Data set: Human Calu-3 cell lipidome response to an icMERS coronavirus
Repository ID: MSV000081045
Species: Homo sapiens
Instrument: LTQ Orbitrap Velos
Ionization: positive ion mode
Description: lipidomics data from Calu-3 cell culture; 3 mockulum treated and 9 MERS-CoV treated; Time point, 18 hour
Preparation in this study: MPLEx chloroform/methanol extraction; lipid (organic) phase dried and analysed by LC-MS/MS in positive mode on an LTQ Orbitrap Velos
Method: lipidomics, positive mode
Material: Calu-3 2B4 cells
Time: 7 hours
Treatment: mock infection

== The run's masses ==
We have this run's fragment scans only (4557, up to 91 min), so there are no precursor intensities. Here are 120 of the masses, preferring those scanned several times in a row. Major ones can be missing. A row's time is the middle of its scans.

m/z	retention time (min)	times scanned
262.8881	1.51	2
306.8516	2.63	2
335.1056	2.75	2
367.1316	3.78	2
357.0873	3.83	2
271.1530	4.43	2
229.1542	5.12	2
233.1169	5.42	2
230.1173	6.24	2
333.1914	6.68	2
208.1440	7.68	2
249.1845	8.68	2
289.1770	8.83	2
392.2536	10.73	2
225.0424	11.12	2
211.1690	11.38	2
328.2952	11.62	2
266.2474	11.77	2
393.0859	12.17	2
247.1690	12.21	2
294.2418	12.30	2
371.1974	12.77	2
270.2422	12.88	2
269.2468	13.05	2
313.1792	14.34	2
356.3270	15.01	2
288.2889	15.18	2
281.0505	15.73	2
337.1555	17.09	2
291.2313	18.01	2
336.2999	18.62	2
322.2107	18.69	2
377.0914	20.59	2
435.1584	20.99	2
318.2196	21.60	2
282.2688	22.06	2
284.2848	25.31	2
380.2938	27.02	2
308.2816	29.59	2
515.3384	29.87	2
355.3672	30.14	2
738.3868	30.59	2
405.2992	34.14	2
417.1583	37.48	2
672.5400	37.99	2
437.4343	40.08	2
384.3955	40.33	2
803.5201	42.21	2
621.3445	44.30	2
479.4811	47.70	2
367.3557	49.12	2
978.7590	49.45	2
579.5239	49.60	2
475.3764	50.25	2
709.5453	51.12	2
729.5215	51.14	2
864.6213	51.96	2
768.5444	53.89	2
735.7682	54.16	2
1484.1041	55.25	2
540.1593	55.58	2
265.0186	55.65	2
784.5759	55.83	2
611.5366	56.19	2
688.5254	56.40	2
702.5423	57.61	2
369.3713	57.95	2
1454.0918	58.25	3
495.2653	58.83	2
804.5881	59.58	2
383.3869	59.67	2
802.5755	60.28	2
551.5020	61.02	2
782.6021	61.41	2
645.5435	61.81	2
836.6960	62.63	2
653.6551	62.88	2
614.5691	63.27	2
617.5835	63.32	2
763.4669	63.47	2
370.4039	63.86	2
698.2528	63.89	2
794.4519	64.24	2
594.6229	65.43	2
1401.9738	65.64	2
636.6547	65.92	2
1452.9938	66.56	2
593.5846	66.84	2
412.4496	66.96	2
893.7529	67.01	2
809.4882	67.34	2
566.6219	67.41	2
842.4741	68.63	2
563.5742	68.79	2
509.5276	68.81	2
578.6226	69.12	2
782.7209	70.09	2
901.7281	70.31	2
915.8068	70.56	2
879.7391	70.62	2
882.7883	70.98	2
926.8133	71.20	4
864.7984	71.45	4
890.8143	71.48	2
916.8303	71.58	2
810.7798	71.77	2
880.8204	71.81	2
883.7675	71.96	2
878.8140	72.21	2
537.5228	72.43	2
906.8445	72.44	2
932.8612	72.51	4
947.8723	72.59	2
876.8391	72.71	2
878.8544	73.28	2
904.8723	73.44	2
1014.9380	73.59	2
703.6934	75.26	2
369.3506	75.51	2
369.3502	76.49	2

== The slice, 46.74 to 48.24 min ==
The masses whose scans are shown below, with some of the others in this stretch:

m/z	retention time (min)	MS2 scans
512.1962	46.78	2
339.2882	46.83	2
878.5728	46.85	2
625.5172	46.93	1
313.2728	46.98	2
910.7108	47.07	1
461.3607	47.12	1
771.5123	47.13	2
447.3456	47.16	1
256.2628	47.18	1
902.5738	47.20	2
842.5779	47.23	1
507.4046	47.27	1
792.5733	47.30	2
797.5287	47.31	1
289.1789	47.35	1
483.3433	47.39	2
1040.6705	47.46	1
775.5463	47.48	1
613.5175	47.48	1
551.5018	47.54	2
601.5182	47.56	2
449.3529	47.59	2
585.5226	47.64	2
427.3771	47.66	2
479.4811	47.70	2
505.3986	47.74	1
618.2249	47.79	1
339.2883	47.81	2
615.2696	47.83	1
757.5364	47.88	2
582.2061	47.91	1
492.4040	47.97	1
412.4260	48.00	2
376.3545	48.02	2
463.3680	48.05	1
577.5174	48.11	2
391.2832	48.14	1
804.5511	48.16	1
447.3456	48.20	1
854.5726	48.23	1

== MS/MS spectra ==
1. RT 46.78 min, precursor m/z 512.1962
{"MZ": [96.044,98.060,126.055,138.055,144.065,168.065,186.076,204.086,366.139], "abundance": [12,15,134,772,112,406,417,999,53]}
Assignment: Tentatively globo-H, CC(=O)NC1C(O)OC(CO)C(O)C1OC1OC(CO)C(O)C(O)C1OC1OC(C)C(O)C(O)C1O or a related isomer (C20H35NO15, [M+H-H2O]+). Confidence 0.52. Likely class: Organooxygen compounds.
Peak assignments: 126.055 C6H8NO2+; 138.055 C7H8NO2+; 144.065 C6H10NO3+; 168.065 C8H10NO3+; 186.076 C8H12NO4+; 204.086 C8H14NO5+; 366.139 C14H24NO10+
Chance of each structure for C20H35NO15 [M+H-H2O]+: 0.31 globo-H, CC(=O)NC1C(O)OC(CO)C(O)C1OC1OC(CO)C(O)C(O)C1OC1OC(C)C(O)C(O)C1O; 0.08 Glycan Le-X Trisaccharide, CC(=O)NC1C(O)OC(CO)C(OC2OC(CO)C(O)C(O)C2O)C1OC1OC(C)C(O)C(O)C1O; 0.06 Glycan Le-A Trisaccharide, CC(=O)NC1C(O)OC(CO)C(OC2OC(C)C(O)C(O)C2O)C1OC1OC(CO)C(O)C(O)C1O; 0.55 none of these

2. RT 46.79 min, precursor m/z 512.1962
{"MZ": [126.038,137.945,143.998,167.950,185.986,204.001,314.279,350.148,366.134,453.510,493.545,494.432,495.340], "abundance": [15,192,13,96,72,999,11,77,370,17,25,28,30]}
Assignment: Composition C20H34NO14+; not identified further. A better scan would help confirm this. Some main peaks are unassigned, so the spectrum may be mixed.

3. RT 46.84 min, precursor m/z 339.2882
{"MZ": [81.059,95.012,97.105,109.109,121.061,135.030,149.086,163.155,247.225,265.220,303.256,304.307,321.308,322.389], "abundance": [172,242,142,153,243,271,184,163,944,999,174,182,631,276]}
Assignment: Tentative composition C21H39O3+. Some main peaks are unassigned, so the spectrum may be mixed.

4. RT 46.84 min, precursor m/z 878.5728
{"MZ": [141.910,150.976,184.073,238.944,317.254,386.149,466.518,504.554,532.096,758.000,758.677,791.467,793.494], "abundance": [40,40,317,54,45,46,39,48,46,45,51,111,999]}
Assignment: Tentative composition C45H85NO13P+. This ion alone may not settle the call.

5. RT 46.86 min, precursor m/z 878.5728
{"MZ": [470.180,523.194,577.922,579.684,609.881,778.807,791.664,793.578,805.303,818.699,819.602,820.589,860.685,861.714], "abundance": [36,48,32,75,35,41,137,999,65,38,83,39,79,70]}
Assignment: Tentative composition C45H85NO13P+. This ion alone may not settle the call.

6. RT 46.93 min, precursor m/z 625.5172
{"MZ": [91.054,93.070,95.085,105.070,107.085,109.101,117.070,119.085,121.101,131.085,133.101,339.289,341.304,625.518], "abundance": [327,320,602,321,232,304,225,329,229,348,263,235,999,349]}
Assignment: Tentative composition C41H69O4+.
Peak assignments: 91.054 C7H7+; 93.070 C7H9+; 95.085 C7H11+; 105.070 C8H9+; 107.085 C8H11+; 109.101 C8H13+; 117.070 C9H9+; 119.085 C9H11+; 121.101 C9H13+; 131.085 C10H11+; 133.101 C10H13+; 339.289 C21H39O3+; 341.304 C21H41O3+; 625.518 C41H69O4+ (precursor)

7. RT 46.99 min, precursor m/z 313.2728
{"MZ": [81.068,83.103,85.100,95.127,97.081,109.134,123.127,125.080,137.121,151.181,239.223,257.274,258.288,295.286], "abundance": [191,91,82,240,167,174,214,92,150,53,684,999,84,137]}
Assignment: Composition C19H37O3+; not identified further. A better scan would help confirm this. Some main peaks are unassigned, so the spectrum may be mixed.

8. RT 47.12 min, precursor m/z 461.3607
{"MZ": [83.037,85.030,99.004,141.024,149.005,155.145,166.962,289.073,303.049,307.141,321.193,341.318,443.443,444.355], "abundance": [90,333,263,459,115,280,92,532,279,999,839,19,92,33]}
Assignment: Composition C29H49O4+; not identified further. A better scan would help confirm this. Some main peaks are unassigned, so the spectrum may be mixed.

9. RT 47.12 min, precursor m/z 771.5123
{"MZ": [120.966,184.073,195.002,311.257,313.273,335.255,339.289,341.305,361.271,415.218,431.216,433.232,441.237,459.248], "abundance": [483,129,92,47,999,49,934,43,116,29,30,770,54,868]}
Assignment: Tentative composition C40H77NaO10P+.
Peak assignments: 195.002 C3H9NaO6P+; 311.257 C19H35O3+; 313.273 C19H37O3+; 335.255 C19H36NaO3+; 339.289 C21H39O3+; 341.305 C21H41O3+; 361.271 C21H38NaO3+; 433.232 C19H39NaO7P+; 441.237 C21H39NaO6P+; 459.248 C21H41NaO7P+

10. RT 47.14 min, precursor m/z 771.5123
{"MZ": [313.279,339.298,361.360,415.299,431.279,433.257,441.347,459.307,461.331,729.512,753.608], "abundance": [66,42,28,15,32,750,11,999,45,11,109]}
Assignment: C40H77NaO10P+; most likely C40H77O10P as [M+Na]+. No structure assigned. Confidence 0.72. Likely class: Glycerophospholipids. A better scan would help confirm this.

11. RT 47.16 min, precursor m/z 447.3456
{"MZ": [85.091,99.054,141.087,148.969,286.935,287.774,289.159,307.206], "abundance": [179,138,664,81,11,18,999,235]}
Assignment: Tentative composition C28H47O4+. A better scan would help confirm this. Some main peaks are unassigned, so the spectrum may be mixed.

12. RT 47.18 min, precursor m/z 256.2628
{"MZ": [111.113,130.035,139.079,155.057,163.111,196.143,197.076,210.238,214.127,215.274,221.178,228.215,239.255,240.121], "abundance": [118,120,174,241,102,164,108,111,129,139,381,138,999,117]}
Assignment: Composition C16H34NO+; not identified further. A better scan would help confirm this. Some main peaks are unassigned, so the spectrum may be mixed.

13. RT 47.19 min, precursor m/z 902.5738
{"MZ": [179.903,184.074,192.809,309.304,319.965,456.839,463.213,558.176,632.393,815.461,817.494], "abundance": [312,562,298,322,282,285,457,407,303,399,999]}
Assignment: Tentative composition C47H85NO13P+.

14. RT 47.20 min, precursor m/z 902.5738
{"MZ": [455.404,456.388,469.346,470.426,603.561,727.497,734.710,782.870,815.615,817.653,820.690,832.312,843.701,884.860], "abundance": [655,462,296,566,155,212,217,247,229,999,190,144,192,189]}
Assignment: Tentative composition C47H85NO13P+. This ion alone may not settle the call.

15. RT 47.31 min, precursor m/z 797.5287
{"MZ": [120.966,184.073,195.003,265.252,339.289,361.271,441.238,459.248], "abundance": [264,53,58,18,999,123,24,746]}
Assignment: Tentative composition C42H79NaO10P+.
Peak assignments: 195.003 C3H9NaO6P+; 339.289 C21H39O3+; 361.271 C21H38NaO3+; 459.248 C21H41NaO7P+

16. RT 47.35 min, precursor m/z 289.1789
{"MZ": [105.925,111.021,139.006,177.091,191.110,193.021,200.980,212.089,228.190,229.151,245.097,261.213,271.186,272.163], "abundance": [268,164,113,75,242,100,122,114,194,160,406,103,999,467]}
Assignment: Tentative composition C18H25O3+. A better scan would help confirm this. Some main peaks are unassigned, so the spectrum may be mixed.

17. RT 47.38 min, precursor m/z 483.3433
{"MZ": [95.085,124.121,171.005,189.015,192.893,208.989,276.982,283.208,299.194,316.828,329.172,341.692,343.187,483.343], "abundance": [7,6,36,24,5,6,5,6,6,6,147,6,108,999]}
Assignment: C29H48NaO4+; most likely C29H48O4 as [M+Na]+. No structure assigned. Confidence 0.97. Likely class: Benzene and substituted derivatives.
Peak assignments: 95.085 C7H11+; 189.015 C8H6NaO4+; 329.172 C18H26NaO4+; 343.187 C19H28NaO4+; 483.343 C29H48NaO4+ (precursor)
Chance of each structure for C29H48O4 [M+Na]+: 0.27 1-O-decyl 2-O-undecyl benzene-1,2-dicarboxylate, CCCCCCCCCCCOC(=O)c1ccccc1C(=O)OCCCCCCCCCC; 0.10 1-O-decyl 2-O-(9-methyldecyl) benzene-1,2-dicarboxylate, CCCCCCCCCCOC(=O)c1ccccc1C(=O)OCCCCCCCCC(C)C; 0.07 CC(C)CCCCCCCCOC(=O)c1ccccc1C(=O)OCCCCCCCC(C)C; 0.05 2-O-(8-methylnonyl) 1-O-undecyl benzene-1,2-dicarboxylate, CCCCCCCCCCCOC(=O)c1ccccc1C(=O)OCCCCCCCC(C)C; 0.51 none of these

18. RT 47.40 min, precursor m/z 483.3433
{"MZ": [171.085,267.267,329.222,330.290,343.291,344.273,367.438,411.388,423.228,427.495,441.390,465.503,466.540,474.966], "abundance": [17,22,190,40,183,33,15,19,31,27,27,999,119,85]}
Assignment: Composition C29H48NaO4+; not identified further. A better scan would help confirm this. Some main peaks are unassigned, so the spectrum may be mixed.

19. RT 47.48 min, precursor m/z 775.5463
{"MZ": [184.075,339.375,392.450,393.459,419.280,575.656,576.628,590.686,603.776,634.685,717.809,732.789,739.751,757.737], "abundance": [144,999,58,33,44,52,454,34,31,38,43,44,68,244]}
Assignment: Tentative composition C42H80O10P+. A better scan would help confirm this. Some main peaks are unassigned, so the spectrum may be mixed.

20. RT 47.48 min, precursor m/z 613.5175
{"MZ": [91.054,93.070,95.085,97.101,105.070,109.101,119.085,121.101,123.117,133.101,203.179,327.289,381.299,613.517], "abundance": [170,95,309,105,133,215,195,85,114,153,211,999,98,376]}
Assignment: Tentative composition C40H69O4+.
Peak assignments: 91.054 C7H7+; 93.070 C7H9+; 95.085 C7H11+; 97.101 C7H13+; 105.070 C8H9+; 109.101 C8H13+; 119.085 C9H11+; 121.101 C9H13+; 123.117 C9H15+; 133.101 C10H13+; 203.179 C15H23+; 327.289 C20H39O3+; 381.299 C23H41O4+; 613.517 C40H69O4+ (precursor)

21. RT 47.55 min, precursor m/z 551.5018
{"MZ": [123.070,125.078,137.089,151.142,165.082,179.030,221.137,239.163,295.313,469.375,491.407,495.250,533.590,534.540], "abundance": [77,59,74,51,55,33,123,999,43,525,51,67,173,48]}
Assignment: Tentative composition C35H67O4+.

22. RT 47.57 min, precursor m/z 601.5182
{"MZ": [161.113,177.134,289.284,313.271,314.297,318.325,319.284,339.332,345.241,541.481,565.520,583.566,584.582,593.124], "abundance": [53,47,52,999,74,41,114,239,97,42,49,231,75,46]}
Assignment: Tentative composition C39H69O4+.

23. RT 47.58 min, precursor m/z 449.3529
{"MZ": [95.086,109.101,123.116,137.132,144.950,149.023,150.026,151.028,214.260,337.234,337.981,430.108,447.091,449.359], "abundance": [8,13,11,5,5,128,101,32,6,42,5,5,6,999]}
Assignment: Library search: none. Formula: undetermined. Small ions: 123.116 C9H15+, 109.101 C8H13+, 95.086 C7H11+.

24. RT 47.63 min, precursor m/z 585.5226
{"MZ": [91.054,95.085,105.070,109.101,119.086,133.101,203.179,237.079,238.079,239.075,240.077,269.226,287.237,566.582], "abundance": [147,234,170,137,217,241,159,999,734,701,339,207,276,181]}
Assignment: Tentative composition C39H69O3+. A better scan would help confirm this.

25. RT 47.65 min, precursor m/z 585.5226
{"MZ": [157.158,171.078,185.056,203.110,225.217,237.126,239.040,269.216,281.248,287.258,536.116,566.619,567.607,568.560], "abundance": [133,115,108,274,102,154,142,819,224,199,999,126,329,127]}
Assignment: Tentative composition C39H69O3+. A better scan would help confirm this. Some main peaks are unassigned, so the spectrum may be mixed.

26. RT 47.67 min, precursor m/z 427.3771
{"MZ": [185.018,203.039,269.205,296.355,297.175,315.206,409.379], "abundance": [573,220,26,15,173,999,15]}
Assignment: Composition C26H51O4+; not identified further. A better scan would help confirm this. Some main peaks are unassigned, so the spectrum may be mixed.

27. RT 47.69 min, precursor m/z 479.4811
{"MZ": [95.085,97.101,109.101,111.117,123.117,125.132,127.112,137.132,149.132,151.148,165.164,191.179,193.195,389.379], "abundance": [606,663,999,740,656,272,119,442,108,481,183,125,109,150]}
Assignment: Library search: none. Tentative formulas, best first: C32H63O2+ 0.89. Assuming C32H63O2+: fragment formulas: 193.195 C14H25+, 191.179 C14H23+, 165.164 C12H21+, 151.148 C11H19+, 149.132 C11H17+, 137.132 C10H17+, 127.112 C8H15O+, 125.132 C9H17+, 123.117 C9H15+, 111.117 C8H15+, 109.101 C8H13+, 97.101 C7H13+, 95.085 C7H11+.

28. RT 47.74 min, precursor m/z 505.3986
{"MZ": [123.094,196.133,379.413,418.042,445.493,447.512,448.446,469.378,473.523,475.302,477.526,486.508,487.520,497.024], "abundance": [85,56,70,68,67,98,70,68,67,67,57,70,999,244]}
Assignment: Tentative composition C30H53N2O4+. A better scan would help confirm this. Some main peaks are unassigned, so the spectrum may be mixed.

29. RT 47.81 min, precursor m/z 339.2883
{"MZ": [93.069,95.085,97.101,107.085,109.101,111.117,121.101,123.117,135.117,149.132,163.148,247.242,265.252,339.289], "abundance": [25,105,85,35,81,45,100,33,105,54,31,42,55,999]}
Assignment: C21H39O3+; most likely C21H40O4 as [M+H-H2O]+. No structure assigned. Confidence 0.84.
Peak assignments: 93.069 C7H9+; 95.085 C7H11+; 97.101 C7H13+; 107.085 C8H11+; 109.101 C8H13+; 111.117 C8H15+; 121.101 C9H13+; 123.117 C9H15+; 135.117 C10H15+; 149.132 C11H17+; 163.148 C12H19+; 247.242 C18H31+; 265.252 C18H33O+; 339.289 C21H39O3+ (precursor)

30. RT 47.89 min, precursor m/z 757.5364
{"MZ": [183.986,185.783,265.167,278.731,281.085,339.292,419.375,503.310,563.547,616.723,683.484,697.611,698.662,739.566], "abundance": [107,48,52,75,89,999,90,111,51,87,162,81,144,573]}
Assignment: Tentative composition C42H78O9P+.

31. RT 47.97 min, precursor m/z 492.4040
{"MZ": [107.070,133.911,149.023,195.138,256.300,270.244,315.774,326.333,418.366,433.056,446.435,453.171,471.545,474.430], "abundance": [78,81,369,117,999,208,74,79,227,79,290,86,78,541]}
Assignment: Tentative composition C30H54NO4+. A better scan would help confirm this. Confidence 0.74.
Peak assignments: 107.070 C4H11O3+; 149.023 C8H5O3+; 195.138 C12H19O2+; 256.300 C17H38N+; 418.366 C27H48NO2+

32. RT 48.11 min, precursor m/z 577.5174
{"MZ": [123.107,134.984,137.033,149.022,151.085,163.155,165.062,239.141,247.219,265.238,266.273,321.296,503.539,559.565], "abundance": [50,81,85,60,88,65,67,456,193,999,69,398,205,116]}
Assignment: Composition C37H69O4+; not identified further. A better scan would help confirm this. Some main peaks are unassigned, so the spectrum may be mixed.

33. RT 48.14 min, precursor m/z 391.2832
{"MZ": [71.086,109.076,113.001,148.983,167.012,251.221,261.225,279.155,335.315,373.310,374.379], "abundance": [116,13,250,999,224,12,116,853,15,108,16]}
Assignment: Tentative composition C24H39O4+. A better scan would help confirm this. Some main peaks are unassigned, so the spectrum may be mixed.

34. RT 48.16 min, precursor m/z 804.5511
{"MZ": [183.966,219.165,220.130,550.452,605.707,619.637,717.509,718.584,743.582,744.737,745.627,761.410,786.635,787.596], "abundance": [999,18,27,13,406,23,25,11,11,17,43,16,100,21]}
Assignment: Tentative composition C46H79NO8P+. A better scan would help confirm this. Some main peaks are unassigned, so the spectrum may be mixed.

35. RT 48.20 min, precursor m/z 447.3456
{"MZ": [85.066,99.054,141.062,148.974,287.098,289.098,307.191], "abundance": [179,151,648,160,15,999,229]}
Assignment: C28H47O4+; most likely C28H46O4 as [M+H]+. No structure assigned. Some main peaks are unassigned, so the spectrum may be mixed.

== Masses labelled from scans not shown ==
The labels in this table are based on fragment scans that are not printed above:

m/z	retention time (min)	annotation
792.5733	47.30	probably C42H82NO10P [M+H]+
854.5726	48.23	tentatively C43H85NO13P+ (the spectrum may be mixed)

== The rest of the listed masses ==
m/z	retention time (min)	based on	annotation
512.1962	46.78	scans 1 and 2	tentatively globo-H or an isomer, C20H35NO15 [M+H-H2O]+
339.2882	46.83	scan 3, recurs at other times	tentatively C21H39O3+ (the spectrum may be mixed) (perhaps background, or a peak's tail)
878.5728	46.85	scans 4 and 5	tentatively C45H85NO13P+
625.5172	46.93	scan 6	tentatively C41H69O4+
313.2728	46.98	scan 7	probably C19H37O3+ (the spectrum may be mixed)
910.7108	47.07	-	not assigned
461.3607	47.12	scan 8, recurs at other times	probably C29H49O4+ (the spectrum may be mixed) (perhaps background, or a peak's tail)
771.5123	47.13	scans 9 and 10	probably C40H77O10P [M+Na]+
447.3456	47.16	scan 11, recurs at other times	tentatively C28H47O4+ (the spectrum may be mixed) (perhaps background, or a peak's tail)
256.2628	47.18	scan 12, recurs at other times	probably C16H34NO+ (the spectrum may be mixed) (perhaps background, or a peak's tail)
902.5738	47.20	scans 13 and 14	tentatively C47H85NO13P+
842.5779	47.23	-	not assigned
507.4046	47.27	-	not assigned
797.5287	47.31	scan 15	tentatively C42H79NaO10P+
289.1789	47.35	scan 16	tentatively C18H25O3+ (the spectrum may be mixed)
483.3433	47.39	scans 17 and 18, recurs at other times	probably C29H48O4 [M+Na]+ (perhaps background, or a peak's tail)
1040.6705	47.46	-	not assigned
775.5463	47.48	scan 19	tentatively C42H80O10P+ (the spectrum may be mixed)
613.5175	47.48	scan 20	tentatively C40H69O4+
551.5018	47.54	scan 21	tentatively C35H67O4+
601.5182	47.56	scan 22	tentatively C39H69O4+
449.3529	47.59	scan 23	not assigned
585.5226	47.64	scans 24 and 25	tentatively C39H69O3+
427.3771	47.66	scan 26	probably C26H51O4+ (the spectrum may be mixed)
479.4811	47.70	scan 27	not assigned
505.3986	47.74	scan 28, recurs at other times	tentatively C30H53N2O4+ (the spectrum may be mixed) (perhaps background, or a peak's tail)
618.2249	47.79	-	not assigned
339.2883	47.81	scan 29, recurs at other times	probably C21H40O4 [M+H-H2O]+ (perhaps background, or a peak's tail)
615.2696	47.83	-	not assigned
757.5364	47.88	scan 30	tentatively C42H78O9P+
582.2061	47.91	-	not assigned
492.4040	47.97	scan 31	tentatively C30H54NO4+
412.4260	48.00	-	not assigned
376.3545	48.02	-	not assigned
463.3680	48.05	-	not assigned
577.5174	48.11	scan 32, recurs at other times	probably C37H69O4+ (the spectrum may be mixed) (perhaps background, or a peak's tail)
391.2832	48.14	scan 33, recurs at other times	tentatively C24H39O4+ (the spectrum may be mixed) (perhaps background, or a peak's tail)
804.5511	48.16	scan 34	tentatively C46H79NO8P+ (the spectrum may be mixed)
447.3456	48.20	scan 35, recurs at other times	probably C28H46O4 [M+H]+ (the spectrum may be mixed) (perhaps background, or a peak's tail)